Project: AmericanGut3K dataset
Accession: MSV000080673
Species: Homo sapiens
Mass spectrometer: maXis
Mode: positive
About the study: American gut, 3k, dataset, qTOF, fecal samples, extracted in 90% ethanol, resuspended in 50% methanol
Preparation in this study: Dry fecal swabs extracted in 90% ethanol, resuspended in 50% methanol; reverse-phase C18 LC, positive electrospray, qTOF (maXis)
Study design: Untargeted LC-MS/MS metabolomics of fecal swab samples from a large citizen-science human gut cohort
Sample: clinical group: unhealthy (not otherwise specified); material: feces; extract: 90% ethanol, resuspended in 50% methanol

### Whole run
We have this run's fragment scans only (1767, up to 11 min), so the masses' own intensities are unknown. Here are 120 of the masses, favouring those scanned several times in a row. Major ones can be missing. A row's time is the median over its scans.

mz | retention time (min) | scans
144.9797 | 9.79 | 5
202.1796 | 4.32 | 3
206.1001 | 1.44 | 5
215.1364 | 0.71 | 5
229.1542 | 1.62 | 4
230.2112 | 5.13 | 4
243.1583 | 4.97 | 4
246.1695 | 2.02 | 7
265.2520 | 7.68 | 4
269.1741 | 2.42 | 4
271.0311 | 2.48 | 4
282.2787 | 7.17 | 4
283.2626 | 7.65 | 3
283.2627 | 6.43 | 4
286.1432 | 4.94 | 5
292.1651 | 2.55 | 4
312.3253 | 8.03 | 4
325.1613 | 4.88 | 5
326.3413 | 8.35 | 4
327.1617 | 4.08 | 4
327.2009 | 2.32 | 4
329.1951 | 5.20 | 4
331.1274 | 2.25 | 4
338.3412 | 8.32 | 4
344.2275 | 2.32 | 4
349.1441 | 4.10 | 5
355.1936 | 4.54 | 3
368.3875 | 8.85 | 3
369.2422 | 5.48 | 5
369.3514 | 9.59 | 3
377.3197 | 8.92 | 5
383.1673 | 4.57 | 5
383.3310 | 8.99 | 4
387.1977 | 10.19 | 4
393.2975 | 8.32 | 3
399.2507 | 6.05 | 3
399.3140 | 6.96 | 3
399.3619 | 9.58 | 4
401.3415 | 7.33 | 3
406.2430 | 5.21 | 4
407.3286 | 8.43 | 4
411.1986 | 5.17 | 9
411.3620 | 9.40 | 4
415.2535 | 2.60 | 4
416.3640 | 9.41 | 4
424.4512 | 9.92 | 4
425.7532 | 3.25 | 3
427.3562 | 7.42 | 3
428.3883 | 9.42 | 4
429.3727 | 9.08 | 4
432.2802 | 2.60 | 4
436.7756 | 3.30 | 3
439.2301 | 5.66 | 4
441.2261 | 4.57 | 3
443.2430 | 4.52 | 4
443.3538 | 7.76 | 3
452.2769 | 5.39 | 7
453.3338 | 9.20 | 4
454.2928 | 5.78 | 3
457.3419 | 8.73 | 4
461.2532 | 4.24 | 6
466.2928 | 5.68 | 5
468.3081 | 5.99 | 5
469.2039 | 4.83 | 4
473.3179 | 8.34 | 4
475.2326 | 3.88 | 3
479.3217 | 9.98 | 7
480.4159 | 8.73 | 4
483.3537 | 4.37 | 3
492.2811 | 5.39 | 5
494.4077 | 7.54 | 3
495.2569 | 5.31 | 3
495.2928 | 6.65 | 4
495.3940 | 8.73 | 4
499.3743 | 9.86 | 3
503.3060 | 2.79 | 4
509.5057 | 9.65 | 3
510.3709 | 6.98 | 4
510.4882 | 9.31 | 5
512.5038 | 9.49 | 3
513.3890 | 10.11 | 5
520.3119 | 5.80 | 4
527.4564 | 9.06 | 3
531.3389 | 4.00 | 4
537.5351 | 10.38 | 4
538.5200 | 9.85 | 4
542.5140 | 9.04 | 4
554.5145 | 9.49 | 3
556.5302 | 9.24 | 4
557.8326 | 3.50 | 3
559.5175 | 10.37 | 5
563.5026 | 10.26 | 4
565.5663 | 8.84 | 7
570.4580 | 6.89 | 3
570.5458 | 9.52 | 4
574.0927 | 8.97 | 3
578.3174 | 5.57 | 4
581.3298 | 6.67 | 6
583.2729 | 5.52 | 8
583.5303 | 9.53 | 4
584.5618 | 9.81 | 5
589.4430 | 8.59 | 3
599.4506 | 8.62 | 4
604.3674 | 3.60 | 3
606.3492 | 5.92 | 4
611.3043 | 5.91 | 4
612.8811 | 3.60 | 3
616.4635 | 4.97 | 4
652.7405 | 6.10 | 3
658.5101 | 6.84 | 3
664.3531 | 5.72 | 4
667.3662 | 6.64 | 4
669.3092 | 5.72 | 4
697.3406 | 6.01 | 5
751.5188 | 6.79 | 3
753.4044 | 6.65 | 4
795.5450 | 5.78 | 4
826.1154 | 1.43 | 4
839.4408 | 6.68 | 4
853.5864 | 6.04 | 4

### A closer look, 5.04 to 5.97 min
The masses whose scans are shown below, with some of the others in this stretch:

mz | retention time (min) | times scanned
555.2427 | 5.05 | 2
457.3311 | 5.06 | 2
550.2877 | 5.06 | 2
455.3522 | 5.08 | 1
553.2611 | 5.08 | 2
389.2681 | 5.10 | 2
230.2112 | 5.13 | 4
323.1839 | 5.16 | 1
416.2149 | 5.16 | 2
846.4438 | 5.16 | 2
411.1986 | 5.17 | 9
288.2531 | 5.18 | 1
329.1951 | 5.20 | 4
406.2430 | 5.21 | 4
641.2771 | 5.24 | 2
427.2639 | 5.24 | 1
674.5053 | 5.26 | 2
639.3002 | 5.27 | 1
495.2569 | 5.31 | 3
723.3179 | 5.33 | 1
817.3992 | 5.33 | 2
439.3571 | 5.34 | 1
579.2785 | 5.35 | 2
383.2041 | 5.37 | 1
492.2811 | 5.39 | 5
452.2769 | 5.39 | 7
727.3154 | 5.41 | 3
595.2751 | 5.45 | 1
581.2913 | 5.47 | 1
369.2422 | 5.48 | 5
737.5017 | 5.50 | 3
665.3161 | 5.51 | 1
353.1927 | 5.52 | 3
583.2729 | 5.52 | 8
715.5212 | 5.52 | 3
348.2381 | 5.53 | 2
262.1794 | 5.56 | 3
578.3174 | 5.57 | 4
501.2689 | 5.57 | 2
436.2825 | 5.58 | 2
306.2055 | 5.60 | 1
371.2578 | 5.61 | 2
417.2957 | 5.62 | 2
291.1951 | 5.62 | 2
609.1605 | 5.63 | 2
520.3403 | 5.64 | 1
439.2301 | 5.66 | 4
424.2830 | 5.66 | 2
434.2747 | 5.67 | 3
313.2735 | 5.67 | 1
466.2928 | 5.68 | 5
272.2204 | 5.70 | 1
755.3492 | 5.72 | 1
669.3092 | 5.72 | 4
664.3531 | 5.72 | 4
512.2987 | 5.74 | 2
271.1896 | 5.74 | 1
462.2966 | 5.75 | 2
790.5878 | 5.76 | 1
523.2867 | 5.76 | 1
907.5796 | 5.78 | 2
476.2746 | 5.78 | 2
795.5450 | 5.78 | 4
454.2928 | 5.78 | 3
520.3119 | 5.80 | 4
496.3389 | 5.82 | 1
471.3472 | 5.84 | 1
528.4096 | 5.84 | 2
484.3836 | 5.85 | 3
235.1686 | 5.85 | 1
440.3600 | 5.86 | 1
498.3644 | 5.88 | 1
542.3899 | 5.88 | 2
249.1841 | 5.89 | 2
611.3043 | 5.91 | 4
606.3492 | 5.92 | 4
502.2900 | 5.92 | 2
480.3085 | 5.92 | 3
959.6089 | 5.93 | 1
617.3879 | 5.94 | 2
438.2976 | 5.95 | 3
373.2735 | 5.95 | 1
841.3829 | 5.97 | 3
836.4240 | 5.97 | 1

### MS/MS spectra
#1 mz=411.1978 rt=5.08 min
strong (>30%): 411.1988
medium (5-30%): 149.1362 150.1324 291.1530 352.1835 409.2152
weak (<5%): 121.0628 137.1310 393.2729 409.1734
Tentative composition C19H32NaO8+. A better scan would help confirm this.

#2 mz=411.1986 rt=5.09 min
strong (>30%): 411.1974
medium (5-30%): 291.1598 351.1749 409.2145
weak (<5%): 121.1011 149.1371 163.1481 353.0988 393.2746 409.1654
Neutral losses: C2H4O2 to 351.1749. Fragments with one fitting formula: 163.1481 C12H19+, 121.1011 C9H13+.

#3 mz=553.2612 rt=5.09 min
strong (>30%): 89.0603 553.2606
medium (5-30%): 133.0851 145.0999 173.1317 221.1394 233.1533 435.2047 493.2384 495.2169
Tentative composition C26H42NaO11+.
Peaks: 553.2606 precursor; 493.2384 C24H38NaO9+ (C2H4O2 lost); 233.1533 C15H21O2+; 173.1317 C13H17+; 145.0999 C11H13+; 133.0851 C6H13O3+; 89.0603 C4H9O2+

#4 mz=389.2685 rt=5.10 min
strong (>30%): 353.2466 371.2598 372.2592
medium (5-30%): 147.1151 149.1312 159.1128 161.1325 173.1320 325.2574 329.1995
Tentative composition C24H37O4+.

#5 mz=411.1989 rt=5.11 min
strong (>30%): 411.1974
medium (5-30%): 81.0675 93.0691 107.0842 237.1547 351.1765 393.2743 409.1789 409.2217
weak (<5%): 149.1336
Tentative composition C19H32NaO8+. A better scan would help confirm this.

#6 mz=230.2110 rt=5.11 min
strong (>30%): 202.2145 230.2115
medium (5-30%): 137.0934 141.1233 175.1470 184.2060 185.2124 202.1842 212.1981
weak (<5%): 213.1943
C13H28NO2+; most likely C13H27NO2 as [M+H]+. No structure assigned. A better scan would help confirm this.
Peaks: 230.2115 precursor; 202.2145 C12H28NO+ (CO lost); 184.2060 C12H26N+ (CH2O2 lost)

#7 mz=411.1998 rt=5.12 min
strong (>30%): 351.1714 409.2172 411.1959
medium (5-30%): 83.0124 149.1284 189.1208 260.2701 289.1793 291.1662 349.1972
Ion formula C19H32NaO8+; adduct and structure open. A better scan would help confirm this.

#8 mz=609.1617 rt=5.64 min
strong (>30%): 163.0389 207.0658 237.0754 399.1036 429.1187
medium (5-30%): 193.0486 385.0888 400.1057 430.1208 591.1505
C31H29O13+; most likely C31H28O13 as [M+H]+. No structure assigned.
Peaks: 591.1505 C31H27O12+ (H2O lost); 429.1187 C22H21O9+; 399.1036 C21H19O8+; 385.0888 C20H17O8+; 237.0754 C12H13O5+; 193.0486 C10H9O4+; 163.0389 C9H7O3+

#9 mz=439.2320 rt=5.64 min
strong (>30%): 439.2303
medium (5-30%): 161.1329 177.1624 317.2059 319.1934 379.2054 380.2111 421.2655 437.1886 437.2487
Tentative composition C21H36NaO8+. A better scan would help confirm this.

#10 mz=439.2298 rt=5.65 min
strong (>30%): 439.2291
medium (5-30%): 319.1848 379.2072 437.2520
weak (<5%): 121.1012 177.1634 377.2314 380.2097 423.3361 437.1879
Tentative composition C21H36NaO8+.
Peaks: 439.2291 precursor; 379.2072 C19H32NaO6+ (C2H4O2 lost); 319.1848 C17H28NaO4+; 177.1634 C13H21+; 121.1012 C9H13+

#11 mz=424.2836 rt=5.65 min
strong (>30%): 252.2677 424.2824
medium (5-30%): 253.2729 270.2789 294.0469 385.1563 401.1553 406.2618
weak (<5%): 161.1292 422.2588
Tentative composition C20H43NO6P+. A better scan would help confirm this.
Peaks: 424.2824 precursor; 270.2789 C17H36NO+; 252.2677 C17H34N+

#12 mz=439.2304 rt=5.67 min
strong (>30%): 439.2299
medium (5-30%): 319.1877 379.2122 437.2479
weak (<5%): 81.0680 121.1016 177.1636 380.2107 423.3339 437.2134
C21H36NaO8+; most likely C21H36O8 as [M+Na]+. No structure assigned. Likely class: Carboxylic acids and derivatives.
Peaks: 439.2299 precursor; 379.2122 C21H31O6+; 177.1636 C13H21+; 121.1016 C9H13+

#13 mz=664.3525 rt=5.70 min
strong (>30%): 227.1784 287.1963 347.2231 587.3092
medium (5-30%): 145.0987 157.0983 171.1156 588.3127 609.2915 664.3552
Tentative composition C31H54NO14+. Another ion of the same compound would help confirm this.
Peaks: 664.3552 precursor; 609.2915 C27H47NO14+•; 347.2231 C24H29NO+•; 227.1784 C17H23+; 171.1156 C13H15+

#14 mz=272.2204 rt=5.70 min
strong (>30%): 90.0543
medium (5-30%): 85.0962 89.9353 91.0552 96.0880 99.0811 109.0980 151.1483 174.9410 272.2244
C15H30NO3+; most likely C15H29NO3 as [M+H]+. No structure assigned. Likely class: Carboxylic acids and derivatives.
Peaks: 151.1483 C11H19+; 99.0811 C6H11O+; 90.0543 C3H8NO2+

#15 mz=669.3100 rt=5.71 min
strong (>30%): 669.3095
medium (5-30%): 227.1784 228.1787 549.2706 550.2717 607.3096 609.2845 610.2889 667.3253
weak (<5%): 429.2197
Tentative composition C31H50NaO14+.
Peaks: 669.3095 precursor; 609.2845 C29H46NaO12+ (C2H4O2 lost); 607.3096 C30H48NaO11+ (CH2O3 lost); 549.2706 C29H41O10+; 429.2197 C23H34NaO6+; 227.1784 C17H23+

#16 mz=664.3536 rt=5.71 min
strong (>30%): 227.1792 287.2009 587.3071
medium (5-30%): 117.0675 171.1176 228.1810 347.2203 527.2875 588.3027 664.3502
Tentative composition C31H54NO14+. Another ion of the same compound would help confirm this.
Peaks: 664.3502 precursor; 588.3027 C28H46NO12+ (C3H8O2 lost); 587.3071 C29H47O12+ (C2H7NO2 lost); 347.2203 C21H31O4+; 287.2009 C19H27O2+; 227.1792 C17H23+

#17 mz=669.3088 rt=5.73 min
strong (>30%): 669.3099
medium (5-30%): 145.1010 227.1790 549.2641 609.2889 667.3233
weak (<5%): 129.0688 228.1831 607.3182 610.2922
Tentative composition C31H50NaO14+.
Peaks: 669.3099 precursor; 227.1790 C17H23+; 145.1010 C11H13+; 129.0688 C10H9+

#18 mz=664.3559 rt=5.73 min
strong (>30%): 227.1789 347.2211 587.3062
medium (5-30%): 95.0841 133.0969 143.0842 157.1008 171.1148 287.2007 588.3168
Tentative composition C31H54NO14+. Another ion of the same compound would help confirm this.
Peaks: 588.3168 C25H50NO14+ (C6H4 lost); 587.3062 C29H47O12+ (C2H7NO2 lost); 347.2211 C21H31O4+; 287.2007 C19H27O2+; 227.1789 C17H23+; 171.1148 C13H15+; 157.1008 C12H13+; 143.0842 C11H11+; 95.0841 C7H11+

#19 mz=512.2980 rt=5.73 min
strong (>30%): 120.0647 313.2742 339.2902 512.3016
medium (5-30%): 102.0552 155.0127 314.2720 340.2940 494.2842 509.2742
Fragments with one fitting formula: 120.0647 C4H10NO3+, 102.0552 C4H8NO2+. Formula candidates: C28H43NNaO6+ 0.12.

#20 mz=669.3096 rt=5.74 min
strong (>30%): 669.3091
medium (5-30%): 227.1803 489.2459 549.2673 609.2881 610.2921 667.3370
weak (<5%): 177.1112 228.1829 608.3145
Tentative composition C31H50NaO14+.
Peaks: 669.3091 precursor; 608.3145 C30H49NaO11+•; 489.2459 C25H38NaO8+; 177.1112 C8H17O4+

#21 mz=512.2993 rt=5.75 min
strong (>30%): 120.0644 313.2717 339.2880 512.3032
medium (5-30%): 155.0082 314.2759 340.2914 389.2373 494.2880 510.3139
Neutral losses: H2O to 494.2880. Fragments with one fitting formula: 120.0644 C4H10NO3+.

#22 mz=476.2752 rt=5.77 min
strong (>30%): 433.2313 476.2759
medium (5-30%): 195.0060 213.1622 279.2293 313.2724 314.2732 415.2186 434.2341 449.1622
Probably LPE 16:0, C21H44NO7P, as [M+Na]+.
Peaks: 476.2759 precursor; 433.2313 C19H39NaO7P+ (C2H5N lost); 415.2186 C19H37NaO6P+ (C2H7NO lost); 313.2724 C19H37O3+; 213.1622 C16H21+

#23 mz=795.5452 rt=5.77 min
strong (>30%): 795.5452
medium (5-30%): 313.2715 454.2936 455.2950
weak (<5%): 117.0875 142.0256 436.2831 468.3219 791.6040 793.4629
Tentative composition C39H80NaO14+. Another ion of the same compound would help confirm this.

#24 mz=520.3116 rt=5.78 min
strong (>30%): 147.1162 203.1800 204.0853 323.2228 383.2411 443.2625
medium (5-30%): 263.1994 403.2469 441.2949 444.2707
Tentative composition C25H46NO10+. A better scan would help confirm this.
Peaks: 444.2707 C23H40O8+•; 443.2625 C23H39O8+ (C2H7NO2 lost); 403.2469 C24H35O5+; 383.2411 C21H35O6+; 323.2228 C22H29NO+•; 263.1994 C17H27O2+; 204.0853 C8H14NO5+; 147.1162 C11H15+

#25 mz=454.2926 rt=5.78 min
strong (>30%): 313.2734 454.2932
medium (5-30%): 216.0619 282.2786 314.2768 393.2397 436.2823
Appears at about the same time as scan 22, and the two masses fit one molecule, C21H44NO7P, as [M+Na]+ there and [M+H]+ here. LPE 16:0, C21H44NO7P, [M+H]+; lysophosphatidylethanolamine by its class-specific fragments.
Peaks: 454.2932 precursor; 436.2823 C21H43NO6P+ (H2O lost); 393.2397 C19H38O6P+ (C2H7NO lost); 313.2734 C19H37O3+; 282.2786 C18H36NO+; 216.0619 C5H15NO6P+

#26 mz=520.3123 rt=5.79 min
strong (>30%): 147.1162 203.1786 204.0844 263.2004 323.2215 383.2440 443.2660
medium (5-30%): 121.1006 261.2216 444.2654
Tentative composition C25H46NO10+. A better scan would help confirm this.
Peaks: 383.2440 C24H33NO3+•; 323.2215 C19H31O4+; 263.2004 C17H27O2+; 261.2216 C18H29O+; 204.0844 C8H14NO5+; 203.1786 C15H23+; 147.1162 C11H15+; 121.1006 C9H13+

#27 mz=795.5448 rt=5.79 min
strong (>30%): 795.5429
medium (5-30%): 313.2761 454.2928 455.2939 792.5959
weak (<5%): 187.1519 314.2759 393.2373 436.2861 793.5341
Tentative composition C39H80NaO14+. Another ion of the same compound would help confirm this.

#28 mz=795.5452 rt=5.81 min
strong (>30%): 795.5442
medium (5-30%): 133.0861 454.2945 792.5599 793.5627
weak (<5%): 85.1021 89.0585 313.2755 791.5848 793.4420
Tentative composition C39H80NaO14+. Another ion of the same compound would help confirm this.

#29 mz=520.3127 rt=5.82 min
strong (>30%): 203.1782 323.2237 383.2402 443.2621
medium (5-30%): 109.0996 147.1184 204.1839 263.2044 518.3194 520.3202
Ion formula C25H46NO10+; adduct and structure open. A better scan would help confirm this.
Peaks: 443.2621 C23H39O8+ (C2H7NO2 lost); 383.2402 C21H35O6+; 323.2237 C22H29NO+•; 203.1782 C15H23+; 109.0996 C8H13+

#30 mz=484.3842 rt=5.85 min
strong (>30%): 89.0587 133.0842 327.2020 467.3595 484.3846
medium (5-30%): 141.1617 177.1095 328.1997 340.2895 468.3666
Tentative composition C24H54NO8+. A better scan would help confirm this.

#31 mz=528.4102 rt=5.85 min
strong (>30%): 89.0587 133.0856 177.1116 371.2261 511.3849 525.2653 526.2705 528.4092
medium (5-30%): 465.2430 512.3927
C26H58NO9+; most likely C26H54O9 as [M+NH4]+. No structure assigned. Likely class: Organooxygen compounds.
Peaks: 528.4092 precursor; 511.3849 C26H55O9+ (NH3 lost); 371.2261 C16H35O9+; 177.1116 C8H17O4+; 133.0856 C6H13O3+; 89.0587 C4H9O2+
Structure candidates for C26H54O9 [M+NH4]+, most likely first: CCCCCCCCCCOCCOCCOCCOCCOCCOCCOCCOCCO 45%; CC(C)CCCCCCCOCCOCCOCCOCCOCCOCCOCCOCCO 5%; CCCCCC(CCC)COCCOCCOCCOCCOCCOCCOCCOCCO 4%; other 46%

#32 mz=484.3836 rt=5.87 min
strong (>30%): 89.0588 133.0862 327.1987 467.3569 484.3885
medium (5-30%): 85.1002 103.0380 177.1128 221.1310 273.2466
Neutral losses: NH3 to 467.3569. Fragments with one fitting formula: 103.0380 C4H7O3+, 89.0588 C4H9O2+, 85.1002 C6H13+.

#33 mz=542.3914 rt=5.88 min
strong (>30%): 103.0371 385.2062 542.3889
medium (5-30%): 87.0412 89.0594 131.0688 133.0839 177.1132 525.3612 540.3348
Tentative composition C26H56NO10+. A better scan would help confirm this.

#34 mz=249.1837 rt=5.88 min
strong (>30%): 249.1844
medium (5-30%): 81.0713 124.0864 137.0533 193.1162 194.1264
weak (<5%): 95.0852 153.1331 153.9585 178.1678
Ion formula C16H25O2+; adduct and structure open. A better scan would help confirm this.

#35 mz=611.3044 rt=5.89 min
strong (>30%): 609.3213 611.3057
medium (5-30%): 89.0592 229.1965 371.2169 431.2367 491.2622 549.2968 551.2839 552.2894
Tentative composition C29H48NaO12+. A better scan would help confirm this.
Peaks: 611.3057 precursor; 549.2968 C28H46NaO9+ (CH2O3 lost); 431.2367 C23H36NaO6+; 371.2169 C21H32NaO4+; 89.0592 C4H9O2+

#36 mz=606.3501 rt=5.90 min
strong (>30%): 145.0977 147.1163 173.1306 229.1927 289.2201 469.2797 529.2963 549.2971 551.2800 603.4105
Tentative composition C29H52NO12+. A better scan would help confirm this.
Peaks: 529.2963 C27H45O10+ (C2H7NO2 lost); 229.1927 C17H25+; 173.1306 C13H17+; 147.1163 C11H15+

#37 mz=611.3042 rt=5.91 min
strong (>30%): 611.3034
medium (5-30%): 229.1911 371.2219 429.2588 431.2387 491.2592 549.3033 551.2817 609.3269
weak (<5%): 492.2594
Tentative composition C29H48NaO12+. A better scan would help confirm this.
Peaks: 611.3034 precursor; 549.3033 C28H46NaO9+ (CH2O3 lost); 431.2387 C23H36NaO6+

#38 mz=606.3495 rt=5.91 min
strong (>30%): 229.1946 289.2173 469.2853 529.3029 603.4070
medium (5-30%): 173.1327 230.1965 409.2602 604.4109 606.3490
Tentative composition C29H52NO12+. A better scan would help confirm this.
Peaks: 606.3490 precursor; 409.2602 C26H35NO3+•; 229.1946 C17H25+; 173.1327 C13H17+

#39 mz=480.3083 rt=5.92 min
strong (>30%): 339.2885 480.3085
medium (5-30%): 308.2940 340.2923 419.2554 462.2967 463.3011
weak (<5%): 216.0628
[M+H]+ of LPE 18:1, C23H46NO7P (rule-based lipid annotation).
Peaks: 480.3085 precursor; 462.2967 C23H45NO6P+ (H2O lost); 419.2554 C21H40O6P+ (C2H7NO lost); 339.2885 C21H39O3+; 308.2940 C20H38NO+

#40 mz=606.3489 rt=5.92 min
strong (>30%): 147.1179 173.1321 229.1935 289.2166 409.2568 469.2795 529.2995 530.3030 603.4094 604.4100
Tentative composition C29H52NO12+. A better scan would help confirm this.
Peaks: 529.2995 C27H45O10+ (C2H7NO2 lost); 409.2568 C23H37O6+; 289.2166 C19H29O2+; 229.1935 C17H25+; 173.1321 C13H17+

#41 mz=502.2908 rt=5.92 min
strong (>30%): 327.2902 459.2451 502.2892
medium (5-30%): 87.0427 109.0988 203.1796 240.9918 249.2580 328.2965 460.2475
Comes out with scan 39, and together they fit one molecule, C23H46NO7P, as [M+H]+ there and [M+Na]+ here. Tentatively the lipid LPE 18:1 (C23H46NO7P, [M+Na]+). A better scan would help confirm this.
Peaks: 502.2892 precursor; 459.2451 C21H41NaO7P+ (C2H5N lost); 327.2902 C20H39O3+; 249.2580 C18H33+; 203.1796 C15H23+; 87.0427 C4H7O2+

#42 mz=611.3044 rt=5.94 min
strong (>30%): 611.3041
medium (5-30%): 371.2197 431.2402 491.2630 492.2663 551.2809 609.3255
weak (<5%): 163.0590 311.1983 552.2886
Tentative composition C29H48NaO12+. A better scan would help confirm this.
Peaks: 611.3041 precursor; 551.2809 C27H44NaO10+ (C2H4O2 lost); 491.2630 C27H39O8+; 431.2402 C23H36NaO6+; 371.2197 C21H32NaO4+; 163.0590 C6H11O5+

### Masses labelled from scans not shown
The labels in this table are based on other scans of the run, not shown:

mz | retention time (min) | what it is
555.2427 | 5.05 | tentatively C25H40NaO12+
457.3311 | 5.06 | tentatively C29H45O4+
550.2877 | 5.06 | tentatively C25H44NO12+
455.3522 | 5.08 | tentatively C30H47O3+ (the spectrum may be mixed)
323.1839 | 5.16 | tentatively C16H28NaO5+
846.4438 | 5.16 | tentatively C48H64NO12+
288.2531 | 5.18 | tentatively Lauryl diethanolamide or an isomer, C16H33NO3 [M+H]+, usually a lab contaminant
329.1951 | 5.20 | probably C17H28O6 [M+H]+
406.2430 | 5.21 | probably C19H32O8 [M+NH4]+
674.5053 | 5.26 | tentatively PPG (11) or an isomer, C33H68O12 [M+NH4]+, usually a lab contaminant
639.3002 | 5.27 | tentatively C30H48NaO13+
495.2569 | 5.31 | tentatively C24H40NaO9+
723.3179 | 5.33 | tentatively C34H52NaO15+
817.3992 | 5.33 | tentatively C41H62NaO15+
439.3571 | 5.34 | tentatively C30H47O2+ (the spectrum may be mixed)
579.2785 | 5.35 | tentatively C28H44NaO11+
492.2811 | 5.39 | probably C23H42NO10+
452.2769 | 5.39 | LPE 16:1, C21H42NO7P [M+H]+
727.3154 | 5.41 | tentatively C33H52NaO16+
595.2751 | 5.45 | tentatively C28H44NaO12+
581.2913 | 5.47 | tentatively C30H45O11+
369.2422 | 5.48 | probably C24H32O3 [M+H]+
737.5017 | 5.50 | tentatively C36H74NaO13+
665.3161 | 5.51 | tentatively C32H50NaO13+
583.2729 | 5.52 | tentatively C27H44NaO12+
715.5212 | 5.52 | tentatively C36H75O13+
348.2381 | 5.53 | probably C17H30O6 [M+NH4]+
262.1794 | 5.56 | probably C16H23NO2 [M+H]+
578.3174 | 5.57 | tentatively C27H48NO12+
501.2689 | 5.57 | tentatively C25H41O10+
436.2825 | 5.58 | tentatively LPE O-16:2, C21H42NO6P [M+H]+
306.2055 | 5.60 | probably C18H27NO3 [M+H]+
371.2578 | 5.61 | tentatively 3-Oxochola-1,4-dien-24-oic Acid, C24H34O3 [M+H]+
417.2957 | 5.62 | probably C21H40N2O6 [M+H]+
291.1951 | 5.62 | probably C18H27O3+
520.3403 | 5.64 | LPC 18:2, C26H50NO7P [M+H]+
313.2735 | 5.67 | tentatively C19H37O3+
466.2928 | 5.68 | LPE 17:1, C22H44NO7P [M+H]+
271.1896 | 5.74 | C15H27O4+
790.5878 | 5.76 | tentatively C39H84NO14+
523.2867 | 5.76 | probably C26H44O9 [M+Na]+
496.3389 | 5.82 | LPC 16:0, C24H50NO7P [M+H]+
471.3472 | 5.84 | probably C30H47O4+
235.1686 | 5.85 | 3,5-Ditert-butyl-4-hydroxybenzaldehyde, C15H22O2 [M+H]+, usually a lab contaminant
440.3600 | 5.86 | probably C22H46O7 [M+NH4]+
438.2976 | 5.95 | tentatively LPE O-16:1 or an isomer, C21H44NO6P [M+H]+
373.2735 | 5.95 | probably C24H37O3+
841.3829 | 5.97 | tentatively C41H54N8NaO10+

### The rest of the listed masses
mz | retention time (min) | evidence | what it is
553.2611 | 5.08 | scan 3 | tentatively C26H42NaO11+
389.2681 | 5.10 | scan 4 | tentatively C24H37O4+
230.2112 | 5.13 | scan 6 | probably C13H27NO2 [M+H]+
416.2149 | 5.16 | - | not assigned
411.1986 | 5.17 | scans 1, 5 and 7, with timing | probably [M+Na]+ of the molecule that gives 406.2430 (C19H32O8)
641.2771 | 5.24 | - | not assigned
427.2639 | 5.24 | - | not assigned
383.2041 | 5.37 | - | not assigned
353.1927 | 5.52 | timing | probably [M+Na]+ of the molecule that gives 348.2381 (C17H30O6)
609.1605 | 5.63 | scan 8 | probably C31H28O13 [M+H]+
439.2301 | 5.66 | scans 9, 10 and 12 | probably C21H36O8 [M+Na]+
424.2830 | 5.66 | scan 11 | tentatively C20H43NO6P+
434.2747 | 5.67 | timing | probably [M+NH4]+ of the molecule that gives 439.2301 (C21H36O8)
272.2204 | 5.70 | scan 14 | probably C15H29NO3 [M+H]+
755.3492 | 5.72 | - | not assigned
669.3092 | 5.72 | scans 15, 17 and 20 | tentatively C31H50NaO14+
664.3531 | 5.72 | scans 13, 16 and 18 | tentatively C31H54NO14+
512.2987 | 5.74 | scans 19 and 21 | not assigned
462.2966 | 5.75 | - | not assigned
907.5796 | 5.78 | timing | probably [2M+H]+ of the molecule that gives 454.2928 (LPE 16:0)
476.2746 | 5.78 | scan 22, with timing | probably [M+Na]+ of the molecule that gives 454.2928 (LPE 16:0)
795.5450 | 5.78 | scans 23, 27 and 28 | tentatively C39H80NaO14+
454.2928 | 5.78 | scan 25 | LPE 16:0, C21H44NO7P [M+H]+
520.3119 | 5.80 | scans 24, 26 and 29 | tentatively C25H46NO10+
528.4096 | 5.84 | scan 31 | probably C26H54O9 [M+NH4]+
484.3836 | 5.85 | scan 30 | tentatively C24H54NO8+
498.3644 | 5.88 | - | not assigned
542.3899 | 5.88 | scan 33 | tentatively C26H56NO10+
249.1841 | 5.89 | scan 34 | probably C16H25O2+
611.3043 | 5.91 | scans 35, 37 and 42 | tentatively C29H48NaO12+
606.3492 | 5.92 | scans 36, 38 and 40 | tentatively C29H52NO12+
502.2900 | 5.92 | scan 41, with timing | probably [M+Na]+ of the molecule that gives 480.3085 (LPE 18:1)
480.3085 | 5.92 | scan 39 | LPE 18:1, C23H46NO7P [M+H]+
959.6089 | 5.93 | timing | probably [2M+H]+ of the molecule that gives 480.3085 (LPE 18:1)
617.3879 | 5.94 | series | probably a PEG-type polymer or detergent, one of a series with steps of C2H4O
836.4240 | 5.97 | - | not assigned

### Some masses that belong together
- At 5.21 min, 2 masses probably come from one molecule, C19H32O8: 406.2430 [M+NH4]+ and 411.1986 [M+Na]+.
- At 5.53 min, 2 masses probably come from one molecule, C17H30O6: 348.2381 [M+NH4]+ and 353.1927 [M+Na]+.
- At 5.66 min, 2 masses probably come from one molecule, C21H36O8: 439.2301 [M+Na]+ and 434.2747 [M+NH4]+.
- At 5.78 min, 3 masses probably come from one molecule, LPE 16:0 (C21H44NO7P): 454.2928 [M+H]+, 476.2746 [M+Na]+ and 907.5796 [2M+H]+.
- At 5.92 min, 3 masses probably come from one molecule, LPE 18:1 (C23H46NO7P): 480.3085 [M+H]+, 502.2900 [M+Na]+ and 959.6089 [2M+H]+.